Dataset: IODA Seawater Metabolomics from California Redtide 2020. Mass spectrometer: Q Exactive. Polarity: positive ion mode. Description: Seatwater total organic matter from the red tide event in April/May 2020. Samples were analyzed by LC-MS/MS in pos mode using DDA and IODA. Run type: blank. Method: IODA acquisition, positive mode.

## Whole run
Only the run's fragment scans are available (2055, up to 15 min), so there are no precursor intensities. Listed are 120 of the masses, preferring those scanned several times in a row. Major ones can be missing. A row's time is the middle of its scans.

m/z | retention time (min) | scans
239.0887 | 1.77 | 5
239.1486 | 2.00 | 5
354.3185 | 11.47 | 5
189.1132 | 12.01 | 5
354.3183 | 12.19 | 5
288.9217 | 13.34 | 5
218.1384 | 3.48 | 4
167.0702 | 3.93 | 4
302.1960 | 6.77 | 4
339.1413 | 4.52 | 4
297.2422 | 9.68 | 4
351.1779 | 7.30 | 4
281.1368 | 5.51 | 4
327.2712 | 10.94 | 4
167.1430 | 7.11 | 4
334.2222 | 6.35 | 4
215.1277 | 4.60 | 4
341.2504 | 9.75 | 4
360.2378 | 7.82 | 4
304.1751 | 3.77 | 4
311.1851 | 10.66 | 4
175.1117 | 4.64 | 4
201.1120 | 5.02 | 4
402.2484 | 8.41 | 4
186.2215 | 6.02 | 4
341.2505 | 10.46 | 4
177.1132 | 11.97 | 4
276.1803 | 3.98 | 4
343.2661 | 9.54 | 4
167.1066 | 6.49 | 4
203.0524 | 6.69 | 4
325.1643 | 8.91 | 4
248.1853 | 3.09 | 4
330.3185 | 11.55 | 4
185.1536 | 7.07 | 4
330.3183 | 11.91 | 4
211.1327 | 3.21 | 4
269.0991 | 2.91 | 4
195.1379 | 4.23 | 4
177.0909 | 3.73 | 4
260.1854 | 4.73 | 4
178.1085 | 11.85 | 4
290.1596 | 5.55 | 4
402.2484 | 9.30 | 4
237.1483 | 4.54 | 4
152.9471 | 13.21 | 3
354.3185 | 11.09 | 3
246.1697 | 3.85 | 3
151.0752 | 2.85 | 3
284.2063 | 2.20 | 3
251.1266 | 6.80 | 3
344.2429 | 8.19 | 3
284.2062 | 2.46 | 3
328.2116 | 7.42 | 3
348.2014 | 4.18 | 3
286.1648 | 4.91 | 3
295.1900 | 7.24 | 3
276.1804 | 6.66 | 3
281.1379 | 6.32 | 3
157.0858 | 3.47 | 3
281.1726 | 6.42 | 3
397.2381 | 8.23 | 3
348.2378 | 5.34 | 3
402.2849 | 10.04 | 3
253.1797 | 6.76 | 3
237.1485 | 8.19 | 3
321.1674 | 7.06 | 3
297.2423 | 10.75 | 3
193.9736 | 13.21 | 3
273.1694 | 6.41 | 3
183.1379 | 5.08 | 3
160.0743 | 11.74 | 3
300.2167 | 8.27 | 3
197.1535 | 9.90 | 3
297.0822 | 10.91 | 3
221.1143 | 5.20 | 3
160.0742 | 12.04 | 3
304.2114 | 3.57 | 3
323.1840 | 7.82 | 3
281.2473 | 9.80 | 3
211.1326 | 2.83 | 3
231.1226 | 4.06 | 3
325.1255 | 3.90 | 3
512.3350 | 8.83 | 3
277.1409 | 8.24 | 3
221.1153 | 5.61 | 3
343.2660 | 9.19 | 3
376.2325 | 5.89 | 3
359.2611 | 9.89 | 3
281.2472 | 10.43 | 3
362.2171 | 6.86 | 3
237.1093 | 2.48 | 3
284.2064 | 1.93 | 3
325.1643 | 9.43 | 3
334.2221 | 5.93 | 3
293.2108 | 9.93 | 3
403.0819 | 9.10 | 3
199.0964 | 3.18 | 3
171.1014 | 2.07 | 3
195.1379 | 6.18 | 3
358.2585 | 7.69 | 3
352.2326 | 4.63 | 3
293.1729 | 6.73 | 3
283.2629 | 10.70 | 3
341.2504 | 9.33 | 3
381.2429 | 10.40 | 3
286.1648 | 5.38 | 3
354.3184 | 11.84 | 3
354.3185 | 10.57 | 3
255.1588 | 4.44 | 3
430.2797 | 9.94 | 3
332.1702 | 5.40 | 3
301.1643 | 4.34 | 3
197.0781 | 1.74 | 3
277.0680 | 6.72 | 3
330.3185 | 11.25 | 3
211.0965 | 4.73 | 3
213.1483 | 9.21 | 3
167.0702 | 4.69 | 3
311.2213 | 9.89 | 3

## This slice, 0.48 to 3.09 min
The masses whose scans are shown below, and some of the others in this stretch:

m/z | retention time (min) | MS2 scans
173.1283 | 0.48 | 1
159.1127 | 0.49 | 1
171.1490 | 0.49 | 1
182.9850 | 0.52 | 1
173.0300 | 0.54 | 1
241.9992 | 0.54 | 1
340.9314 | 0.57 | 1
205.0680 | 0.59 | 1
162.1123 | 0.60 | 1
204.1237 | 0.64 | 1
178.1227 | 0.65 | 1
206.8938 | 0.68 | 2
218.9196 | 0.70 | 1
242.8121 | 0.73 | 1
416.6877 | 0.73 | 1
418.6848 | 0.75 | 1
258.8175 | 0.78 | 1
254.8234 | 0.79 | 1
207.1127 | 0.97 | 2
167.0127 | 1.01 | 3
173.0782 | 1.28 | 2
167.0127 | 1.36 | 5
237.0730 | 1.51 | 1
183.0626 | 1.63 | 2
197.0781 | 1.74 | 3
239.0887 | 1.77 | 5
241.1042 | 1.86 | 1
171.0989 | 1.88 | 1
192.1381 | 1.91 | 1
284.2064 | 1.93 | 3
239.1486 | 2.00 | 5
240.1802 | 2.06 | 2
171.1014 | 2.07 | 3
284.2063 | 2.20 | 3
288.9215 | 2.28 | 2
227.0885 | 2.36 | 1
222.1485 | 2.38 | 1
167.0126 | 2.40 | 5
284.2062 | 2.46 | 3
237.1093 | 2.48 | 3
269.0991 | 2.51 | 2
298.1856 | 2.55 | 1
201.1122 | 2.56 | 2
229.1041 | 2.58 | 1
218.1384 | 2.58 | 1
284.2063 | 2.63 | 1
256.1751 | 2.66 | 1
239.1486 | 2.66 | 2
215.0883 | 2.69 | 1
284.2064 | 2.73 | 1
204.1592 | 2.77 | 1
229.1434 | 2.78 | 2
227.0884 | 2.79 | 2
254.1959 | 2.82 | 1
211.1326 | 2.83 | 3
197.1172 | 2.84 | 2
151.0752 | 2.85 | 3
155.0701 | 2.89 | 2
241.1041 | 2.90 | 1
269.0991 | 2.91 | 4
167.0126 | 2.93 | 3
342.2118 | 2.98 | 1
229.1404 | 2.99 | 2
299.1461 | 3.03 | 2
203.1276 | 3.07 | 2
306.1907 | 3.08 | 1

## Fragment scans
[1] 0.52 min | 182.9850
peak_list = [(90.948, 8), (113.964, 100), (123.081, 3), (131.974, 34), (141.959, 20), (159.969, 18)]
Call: Reads as inorganic or metal-containing ion. Estimated probability 0.80.

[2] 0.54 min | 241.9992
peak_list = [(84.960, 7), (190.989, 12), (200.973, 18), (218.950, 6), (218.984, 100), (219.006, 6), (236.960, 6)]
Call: Reads as inorganic or metal-containing ion. Estimated probability 0.80.

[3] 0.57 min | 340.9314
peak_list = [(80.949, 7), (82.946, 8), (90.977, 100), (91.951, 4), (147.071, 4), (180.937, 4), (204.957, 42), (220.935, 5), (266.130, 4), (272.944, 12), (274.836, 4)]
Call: Reads as inorganic or metal-containing ion. Estimated probability 0.80.

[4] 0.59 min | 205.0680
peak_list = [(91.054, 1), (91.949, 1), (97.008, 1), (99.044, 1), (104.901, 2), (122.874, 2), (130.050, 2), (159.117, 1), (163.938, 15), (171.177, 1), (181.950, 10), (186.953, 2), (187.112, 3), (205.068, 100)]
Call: Best ion formula, uncertain: C6H14NaO6+. Another ion of the same compound would help confirm this.

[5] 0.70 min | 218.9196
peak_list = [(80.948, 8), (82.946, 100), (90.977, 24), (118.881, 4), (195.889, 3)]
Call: Best ion formula, uncertain: C3HCl2F3NaO2+. Estimated probability 0.58.
Ranked candidates for C3HCl2F3O2 [M+Na]+: dichloromethyl 2,2,2-trifluoroacetate, O=C(OC(Cl)Cl)C(F)(F)F: 0.36 | something else: 0.64
Peak assignments: 82.946 CHCl2+

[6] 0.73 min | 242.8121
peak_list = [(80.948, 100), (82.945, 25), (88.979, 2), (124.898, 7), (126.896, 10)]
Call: Reads as inorganic or metal-containing ion. Estimated probability 0.80.

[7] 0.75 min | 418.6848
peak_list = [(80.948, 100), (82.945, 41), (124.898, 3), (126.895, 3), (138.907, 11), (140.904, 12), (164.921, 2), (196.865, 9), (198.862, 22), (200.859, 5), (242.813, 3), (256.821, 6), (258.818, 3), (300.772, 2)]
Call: Reads as inorganic or metal-containing ion. Estimated probability 0.80.

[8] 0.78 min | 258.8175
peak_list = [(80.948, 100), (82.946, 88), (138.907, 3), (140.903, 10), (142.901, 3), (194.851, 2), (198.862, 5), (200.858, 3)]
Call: Reads as inorganic or metal-containing ion. Estimated probability 0.80.

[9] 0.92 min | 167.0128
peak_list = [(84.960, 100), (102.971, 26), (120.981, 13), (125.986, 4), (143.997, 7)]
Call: Reads as inorganic or metal-containing ion. Estimated probability 0.80.

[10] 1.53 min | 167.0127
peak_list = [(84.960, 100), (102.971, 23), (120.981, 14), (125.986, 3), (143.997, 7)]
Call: Reads as inorganic or metal-containing ion. Estimated probability 0.80.

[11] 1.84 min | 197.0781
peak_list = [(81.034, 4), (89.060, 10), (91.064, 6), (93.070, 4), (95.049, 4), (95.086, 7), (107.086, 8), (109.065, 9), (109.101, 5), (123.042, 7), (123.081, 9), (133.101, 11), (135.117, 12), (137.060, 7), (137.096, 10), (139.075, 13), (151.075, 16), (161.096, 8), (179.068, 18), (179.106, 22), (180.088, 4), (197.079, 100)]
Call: C8H14NaO4+; most likely C8H14O4 as [M+Na]+. No structure assigned. Estimated probability 0.76.
Peak assignments: 197.079 C8H14NaO4+ precursor | 179.068 C8H12NaO3+ loss of H2O | 139.075 C8H11O2+ | 137.060 C8H9O2+ | 123.042 C5H8NaO2+ loss of C3H6O2 | 109.065 C7H9O+ | 95.086 C7H11+ | 95.049 C6H7O+ | 93.070 C7H9+ | 89.060 C4H9O2+ | 81.034 C5H5O+

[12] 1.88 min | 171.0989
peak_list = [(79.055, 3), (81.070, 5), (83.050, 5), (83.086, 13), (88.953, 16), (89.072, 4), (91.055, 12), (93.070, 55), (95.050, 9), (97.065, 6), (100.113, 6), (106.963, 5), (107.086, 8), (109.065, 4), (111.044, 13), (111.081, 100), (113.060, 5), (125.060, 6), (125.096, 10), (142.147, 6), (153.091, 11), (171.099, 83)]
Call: Low-mass fragments fit 111.044 C6H7O2+, 97.065 C6H9O+, 95.050 C6H7O+. Formula candidates: C7H16NaO3+ 0.16.

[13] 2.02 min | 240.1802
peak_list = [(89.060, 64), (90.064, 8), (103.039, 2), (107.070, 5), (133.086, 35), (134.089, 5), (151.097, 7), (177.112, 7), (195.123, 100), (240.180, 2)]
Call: [M+NH4]+ of C10H22O5, probably 3,6,9,12-Tetraoxatetradecan-1-ol, CCOCCOCCOCCOCCO. Estimated probability 0.73. Class: Organooxygen compounds.
Ranked candidates for C10H22O5 [M+NH4]+: 3,6,9,12-Tetraoxatetradecan-1-ol, CCOCCOCCOCCOCCO: 0.73 | something else: 0.27
Peak assignments: 240.180 C10H26NO5+ precursor | 195.123 C8H19O5+ loss of C2H7N | 177.112 C8H17O4+ | 151.097 C6H15O4+ loss of C4H11NO | 107.070 C4H11O3+ | 89.060 C4H9O2+

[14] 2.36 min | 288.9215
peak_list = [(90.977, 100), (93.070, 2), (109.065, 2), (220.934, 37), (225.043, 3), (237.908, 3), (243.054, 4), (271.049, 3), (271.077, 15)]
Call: Reads as inorganic or metal-containing ion. This scan alone may not settle the call. Estimated probability 0.78.

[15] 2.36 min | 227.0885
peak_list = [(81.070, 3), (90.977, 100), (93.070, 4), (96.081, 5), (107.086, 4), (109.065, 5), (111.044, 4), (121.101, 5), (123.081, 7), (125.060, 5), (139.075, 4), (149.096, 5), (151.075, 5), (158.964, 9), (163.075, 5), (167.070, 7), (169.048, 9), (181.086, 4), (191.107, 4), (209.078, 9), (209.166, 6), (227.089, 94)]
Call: Best ion formula, uncertain: C9H16NaO5+.

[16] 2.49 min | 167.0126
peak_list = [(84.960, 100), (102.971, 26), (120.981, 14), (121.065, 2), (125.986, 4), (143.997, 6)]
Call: Reads as inorganic or metal-containing ion. Estimated probability 0.80.

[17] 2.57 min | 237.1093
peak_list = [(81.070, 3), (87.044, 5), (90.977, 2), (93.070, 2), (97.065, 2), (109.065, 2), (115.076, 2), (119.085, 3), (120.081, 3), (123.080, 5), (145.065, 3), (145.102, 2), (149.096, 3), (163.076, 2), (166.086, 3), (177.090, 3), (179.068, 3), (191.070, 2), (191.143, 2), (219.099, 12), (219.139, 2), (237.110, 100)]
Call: Mass differences fit H2O to 219.099, C2H4O2 to 177.090. Low-mass fragments fit 120.081 C8H10N+, 115.076 C6H11O2+, 109.065 C7H9O+, 97.065 C6H9O+, 93.070 C7H9+, 87.044 C4H7O2+, 81.070 C6H9+. Formula candidates: C11H18NaO4+ 0.15.

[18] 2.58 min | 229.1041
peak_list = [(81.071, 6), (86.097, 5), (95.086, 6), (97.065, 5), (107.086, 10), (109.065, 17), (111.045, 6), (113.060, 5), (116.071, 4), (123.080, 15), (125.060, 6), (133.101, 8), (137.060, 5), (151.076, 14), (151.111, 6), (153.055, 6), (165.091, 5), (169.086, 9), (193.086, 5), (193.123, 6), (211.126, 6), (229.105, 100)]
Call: No confident match or formula.

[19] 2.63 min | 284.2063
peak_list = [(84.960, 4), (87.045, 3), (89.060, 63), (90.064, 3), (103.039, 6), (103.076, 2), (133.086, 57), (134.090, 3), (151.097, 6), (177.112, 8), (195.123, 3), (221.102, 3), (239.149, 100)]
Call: Tentatively 3,6,9,12,15-Pentaoxaheptadecan-1-ol, CCOCCOCCOCCOCCOCCO (C12H26O6, [M+NH4]+). Estimated probability 0.54.
Ranked candidates for C12H26O6 [M+NH4]+: 3,6,9,12,15-Pentaoxaheptadecan-1-ol, CCOCCOCCOCCOCCOCCO: 0.54 | something else: 0.46
Peak assignments: 239.149 C10H23O6+ loss of C2H7N | 151.097 C6H15O4+ | 103.039 C4H7O3+ | 89.060 C4H9O2+

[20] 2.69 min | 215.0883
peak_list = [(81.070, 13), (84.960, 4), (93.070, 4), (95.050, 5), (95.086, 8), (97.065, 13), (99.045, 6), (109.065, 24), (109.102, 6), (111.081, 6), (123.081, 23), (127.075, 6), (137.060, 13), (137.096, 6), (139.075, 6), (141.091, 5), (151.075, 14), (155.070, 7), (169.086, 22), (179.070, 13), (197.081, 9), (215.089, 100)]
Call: Best ion formula, uncertain: C8H16NaO5+. The call may need more than this one scan. Estimated probability 0.73.
Peak assignments: 215.089 C8H16NaO5+ precursor | 155.070 C8H11O3+ | 141.091 C8H13O2+ | 139.075 C8H11O2+ | 137.060 C8H9O2+ | 127.075 C7H11O2+ | 111.081 C7H11O+ | 109.065 C7H9O+ | 99.045 C5H7O2+ | 97.065 C6H9O+ | 95.086 C7H11+ | 95.050 C6H7O+ | 93.070 C7H9+ | 81.070 C6H9+

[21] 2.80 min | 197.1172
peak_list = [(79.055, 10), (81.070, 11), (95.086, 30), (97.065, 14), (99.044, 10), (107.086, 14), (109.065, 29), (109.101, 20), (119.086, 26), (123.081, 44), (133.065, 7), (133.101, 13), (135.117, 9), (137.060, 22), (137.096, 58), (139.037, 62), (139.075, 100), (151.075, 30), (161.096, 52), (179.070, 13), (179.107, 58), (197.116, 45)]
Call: C11H17O3+; most likely C11H16O3 as [M+H]+. No structure assigned. Estimated probability 0.75.
Ranked candidates for C11H16O3 [M+H]+: Loliolide, CC1(C)CC(O)CC2(C)OC(=O)C=C12: 0.14 | something else: 0.86
Peak assignments: 197.116 C11H17O3+ precursor | 179.107 C11H15O2+ loss of H2O | 161.096 C11H13O+ loss of 2 H2O | 151.075 C9H11O2+ loss of C2H6O | 139.075 C8H11O2+ loss of C3H6O | 137.060 C8H9O2+ loss of C3H8O | 135.117 C10H15+ loss of CH2O3 | 133.065 C9H9O+ | 119.086 C9H11+ loss of C2H6O3 | 109.101 C8H13+ loss of C3H4O3 | 109.065 C7H9O+ loss of C4H8O2 | 107.086 C8H11+ loss of C3H6O3 | 99.044 C5H7O2+ loss of C6H10O | 97.065 C6H9O+ | 95.086 C7H11+ | 81.070 C6H9+ | 79.055 C6H7+

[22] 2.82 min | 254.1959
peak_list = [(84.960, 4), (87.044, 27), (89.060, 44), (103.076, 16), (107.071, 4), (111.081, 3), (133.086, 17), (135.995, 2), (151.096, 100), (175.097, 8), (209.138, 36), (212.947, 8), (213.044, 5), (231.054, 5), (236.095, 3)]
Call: Best ion formula, uncertain: C11H28NO5+. Estimated probability 0.69. Class: Organooxygen compounds.
Peak assignments: 209.138 C9H21O5+ loss of C2H7N | 151.096 C6H15O4+ | 103.076 C5H11O2+ | 89.060 C4H9O2+ | 87.044 C4H7O2+

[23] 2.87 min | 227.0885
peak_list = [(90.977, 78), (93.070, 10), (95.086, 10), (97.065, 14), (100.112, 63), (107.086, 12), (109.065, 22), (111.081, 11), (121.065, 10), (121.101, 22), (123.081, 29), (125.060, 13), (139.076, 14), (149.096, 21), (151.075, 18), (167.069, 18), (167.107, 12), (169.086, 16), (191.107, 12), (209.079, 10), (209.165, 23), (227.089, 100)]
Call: Best ion formula, uncertain: C9H16NaO5+. The call may need more than this one scan.

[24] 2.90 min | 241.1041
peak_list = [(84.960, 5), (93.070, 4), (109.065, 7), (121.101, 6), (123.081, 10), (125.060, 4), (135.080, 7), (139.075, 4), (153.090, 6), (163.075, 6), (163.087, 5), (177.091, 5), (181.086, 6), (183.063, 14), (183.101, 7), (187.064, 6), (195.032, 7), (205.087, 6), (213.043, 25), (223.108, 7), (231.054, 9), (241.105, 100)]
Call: No annotation.

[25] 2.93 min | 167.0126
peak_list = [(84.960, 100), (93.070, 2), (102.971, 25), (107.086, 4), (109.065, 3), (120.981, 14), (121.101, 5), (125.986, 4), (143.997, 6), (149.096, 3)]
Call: Reads as inorganic or metal-containing ion. Estimated probability 0.80.

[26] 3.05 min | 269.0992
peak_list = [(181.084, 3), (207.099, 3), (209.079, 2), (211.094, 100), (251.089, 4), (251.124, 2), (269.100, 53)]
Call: Best ion formula, uncertain: C11H18NaO6+. The call may need more than this one scan. Estimated probability 0.68.
Peak assignments: 269.100 C11H18NaO6+ precursor | 251.089 C11H16NaO5+ loss of H2O | 211.094 C9H16NaO4+ loss of C2H2O2

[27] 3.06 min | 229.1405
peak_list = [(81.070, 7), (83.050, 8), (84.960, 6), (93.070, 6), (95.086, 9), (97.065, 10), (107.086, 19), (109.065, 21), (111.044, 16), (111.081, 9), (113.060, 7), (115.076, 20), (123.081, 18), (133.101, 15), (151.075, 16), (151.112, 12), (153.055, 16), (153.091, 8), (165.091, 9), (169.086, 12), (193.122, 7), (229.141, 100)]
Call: Possibly a dimer of the ion at 115.076.

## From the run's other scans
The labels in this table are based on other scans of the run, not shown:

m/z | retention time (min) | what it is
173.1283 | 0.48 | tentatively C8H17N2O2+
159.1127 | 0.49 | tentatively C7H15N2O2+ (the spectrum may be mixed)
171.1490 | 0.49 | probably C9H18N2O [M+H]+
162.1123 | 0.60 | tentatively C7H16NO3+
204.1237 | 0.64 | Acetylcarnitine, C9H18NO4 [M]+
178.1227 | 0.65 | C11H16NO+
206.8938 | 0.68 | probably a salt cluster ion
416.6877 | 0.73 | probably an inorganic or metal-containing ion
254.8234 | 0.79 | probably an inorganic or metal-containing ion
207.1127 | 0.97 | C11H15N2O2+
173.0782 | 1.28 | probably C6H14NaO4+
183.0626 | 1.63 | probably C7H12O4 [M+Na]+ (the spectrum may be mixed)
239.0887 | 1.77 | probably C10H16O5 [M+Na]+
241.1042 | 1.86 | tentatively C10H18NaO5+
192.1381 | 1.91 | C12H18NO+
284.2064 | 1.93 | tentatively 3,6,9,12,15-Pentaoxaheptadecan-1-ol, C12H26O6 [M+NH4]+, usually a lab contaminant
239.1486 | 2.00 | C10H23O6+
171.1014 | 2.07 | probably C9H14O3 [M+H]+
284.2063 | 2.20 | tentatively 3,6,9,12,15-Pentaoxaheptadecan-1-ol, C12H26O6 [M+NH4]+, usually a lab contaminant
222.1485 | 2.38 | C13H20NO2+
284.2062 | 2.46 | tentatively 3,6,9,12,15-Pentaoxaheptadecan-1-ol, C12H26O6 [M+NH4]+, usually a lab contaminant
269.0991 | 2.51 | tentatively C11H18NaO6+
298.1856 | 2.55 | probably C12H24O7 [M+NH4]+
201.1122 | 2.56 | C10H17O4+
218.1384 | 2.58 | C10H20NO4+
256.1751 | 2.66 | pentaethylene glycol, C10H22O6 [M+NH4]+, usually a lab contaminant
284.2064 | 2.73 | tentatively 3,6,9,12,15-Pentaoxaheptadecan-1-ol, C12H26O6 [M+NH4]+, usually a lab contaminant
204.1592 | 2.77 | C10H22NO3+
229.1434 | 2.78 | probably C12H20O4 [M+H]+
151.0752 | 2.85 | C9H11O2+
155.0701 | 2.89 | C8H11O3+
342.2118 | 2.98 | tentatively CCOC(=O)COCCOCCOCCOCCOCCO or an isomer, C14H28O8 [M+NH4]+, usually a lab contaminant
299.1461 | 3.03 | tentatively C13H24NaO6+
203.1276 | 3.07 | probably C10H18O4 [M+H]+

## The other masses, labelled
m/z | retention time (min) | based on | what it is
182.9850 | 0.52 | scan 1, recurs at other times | probably an inorganic or metal-containing ion (perhaps background, or a peak's tail)
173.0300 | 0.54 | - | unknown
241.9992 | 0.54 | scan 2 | probably an inorganic or metal-containing ion
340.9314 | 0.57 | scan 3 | probably an inorganic or metal-containing ion
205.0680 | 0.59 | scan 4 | tentatively C6H14NaO6+
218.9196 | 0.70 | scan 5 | tentatively C3HCl2F3NaO2+
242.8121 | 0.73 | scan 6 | probably an inorganic or metal-containing ion
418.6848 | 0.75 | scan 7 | probably an inorganic or metal-containing ion
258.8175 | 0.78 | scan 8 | probably an inorganic or metal-containing ion
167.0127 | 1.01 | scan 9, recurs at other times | probably an inorganic or metal-containing ion (perhaps background, or a peak's tail)
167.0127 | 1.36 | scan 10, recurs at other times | probably an inorganic or metal-containing ion (perhaps background, or a peak's tail)
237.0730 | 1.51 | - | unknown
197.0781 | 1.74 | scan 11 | probably C8H14O4 [M+Na]+
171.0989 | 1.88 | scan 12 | unknown
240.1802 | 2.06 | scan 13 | likely 3,6,9,12-Tetraoxatetradecan-1-ol, C10H22O5 [M+NH4]+, usually a lab contaminant
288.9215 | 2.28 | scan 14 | probably an inorganic or metal-containing ion
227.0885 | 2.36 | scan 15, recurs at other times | tentatively C9H16NaO5+ (perhaps background, or a peak's tail)
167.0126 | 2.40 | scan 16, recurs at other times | probably an inorganic or metal-containing ion (perhaps background, or a peak's tail)
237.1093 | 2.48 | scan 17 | unknown
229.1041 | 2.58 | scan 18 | unknown
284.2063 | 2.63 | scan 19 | tentatively 3,6,9,12,15-Pentaoxaheptadecan-1-ol, C12H26O6 [M+NH4]+, usually a lab contaminant
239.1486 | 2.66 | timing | probably [M+H]+ of the molecule that gives 256.1751 (pentaethylene glycol), usually a lab contaminant
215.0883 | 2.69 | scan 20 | tentatively C8H16NaO5+
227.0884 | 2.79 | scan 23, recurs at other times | tentatively C9H16NaO5+ (perhaps background, or a peak's tail)
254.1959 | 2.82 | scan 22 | tentatively C11H28NO5+
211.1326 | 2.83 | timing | probably [M+H-H2O]+ of the molecule that gives 229.1434 (C12H20O4)
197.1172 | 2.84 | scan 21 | probably C11H16O3 [M+H]+
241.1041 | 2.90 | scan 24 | unknown
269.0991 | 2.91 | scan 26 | tentatively C11H18NaO6+
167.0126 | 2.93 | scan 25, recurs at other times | probably an inorganic or metal-containing ion (perhaps background, or a peak's tail)
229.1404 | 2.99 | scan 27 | unknown
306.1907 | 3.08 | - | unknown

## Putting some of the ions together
- At 2.66 min, 2 masses probably come from one molecule, pentaethylene glycol (C10H22O6), usually a lab contaminant: 256.1751 [M+NH4]+ and 239.1486 [M+H]+.
- At 2.78 min, 2 masses probably come from one molecule, C12H20O4: 229.1434 [M+H]+ and 211.1326 [M+H-H2O]+.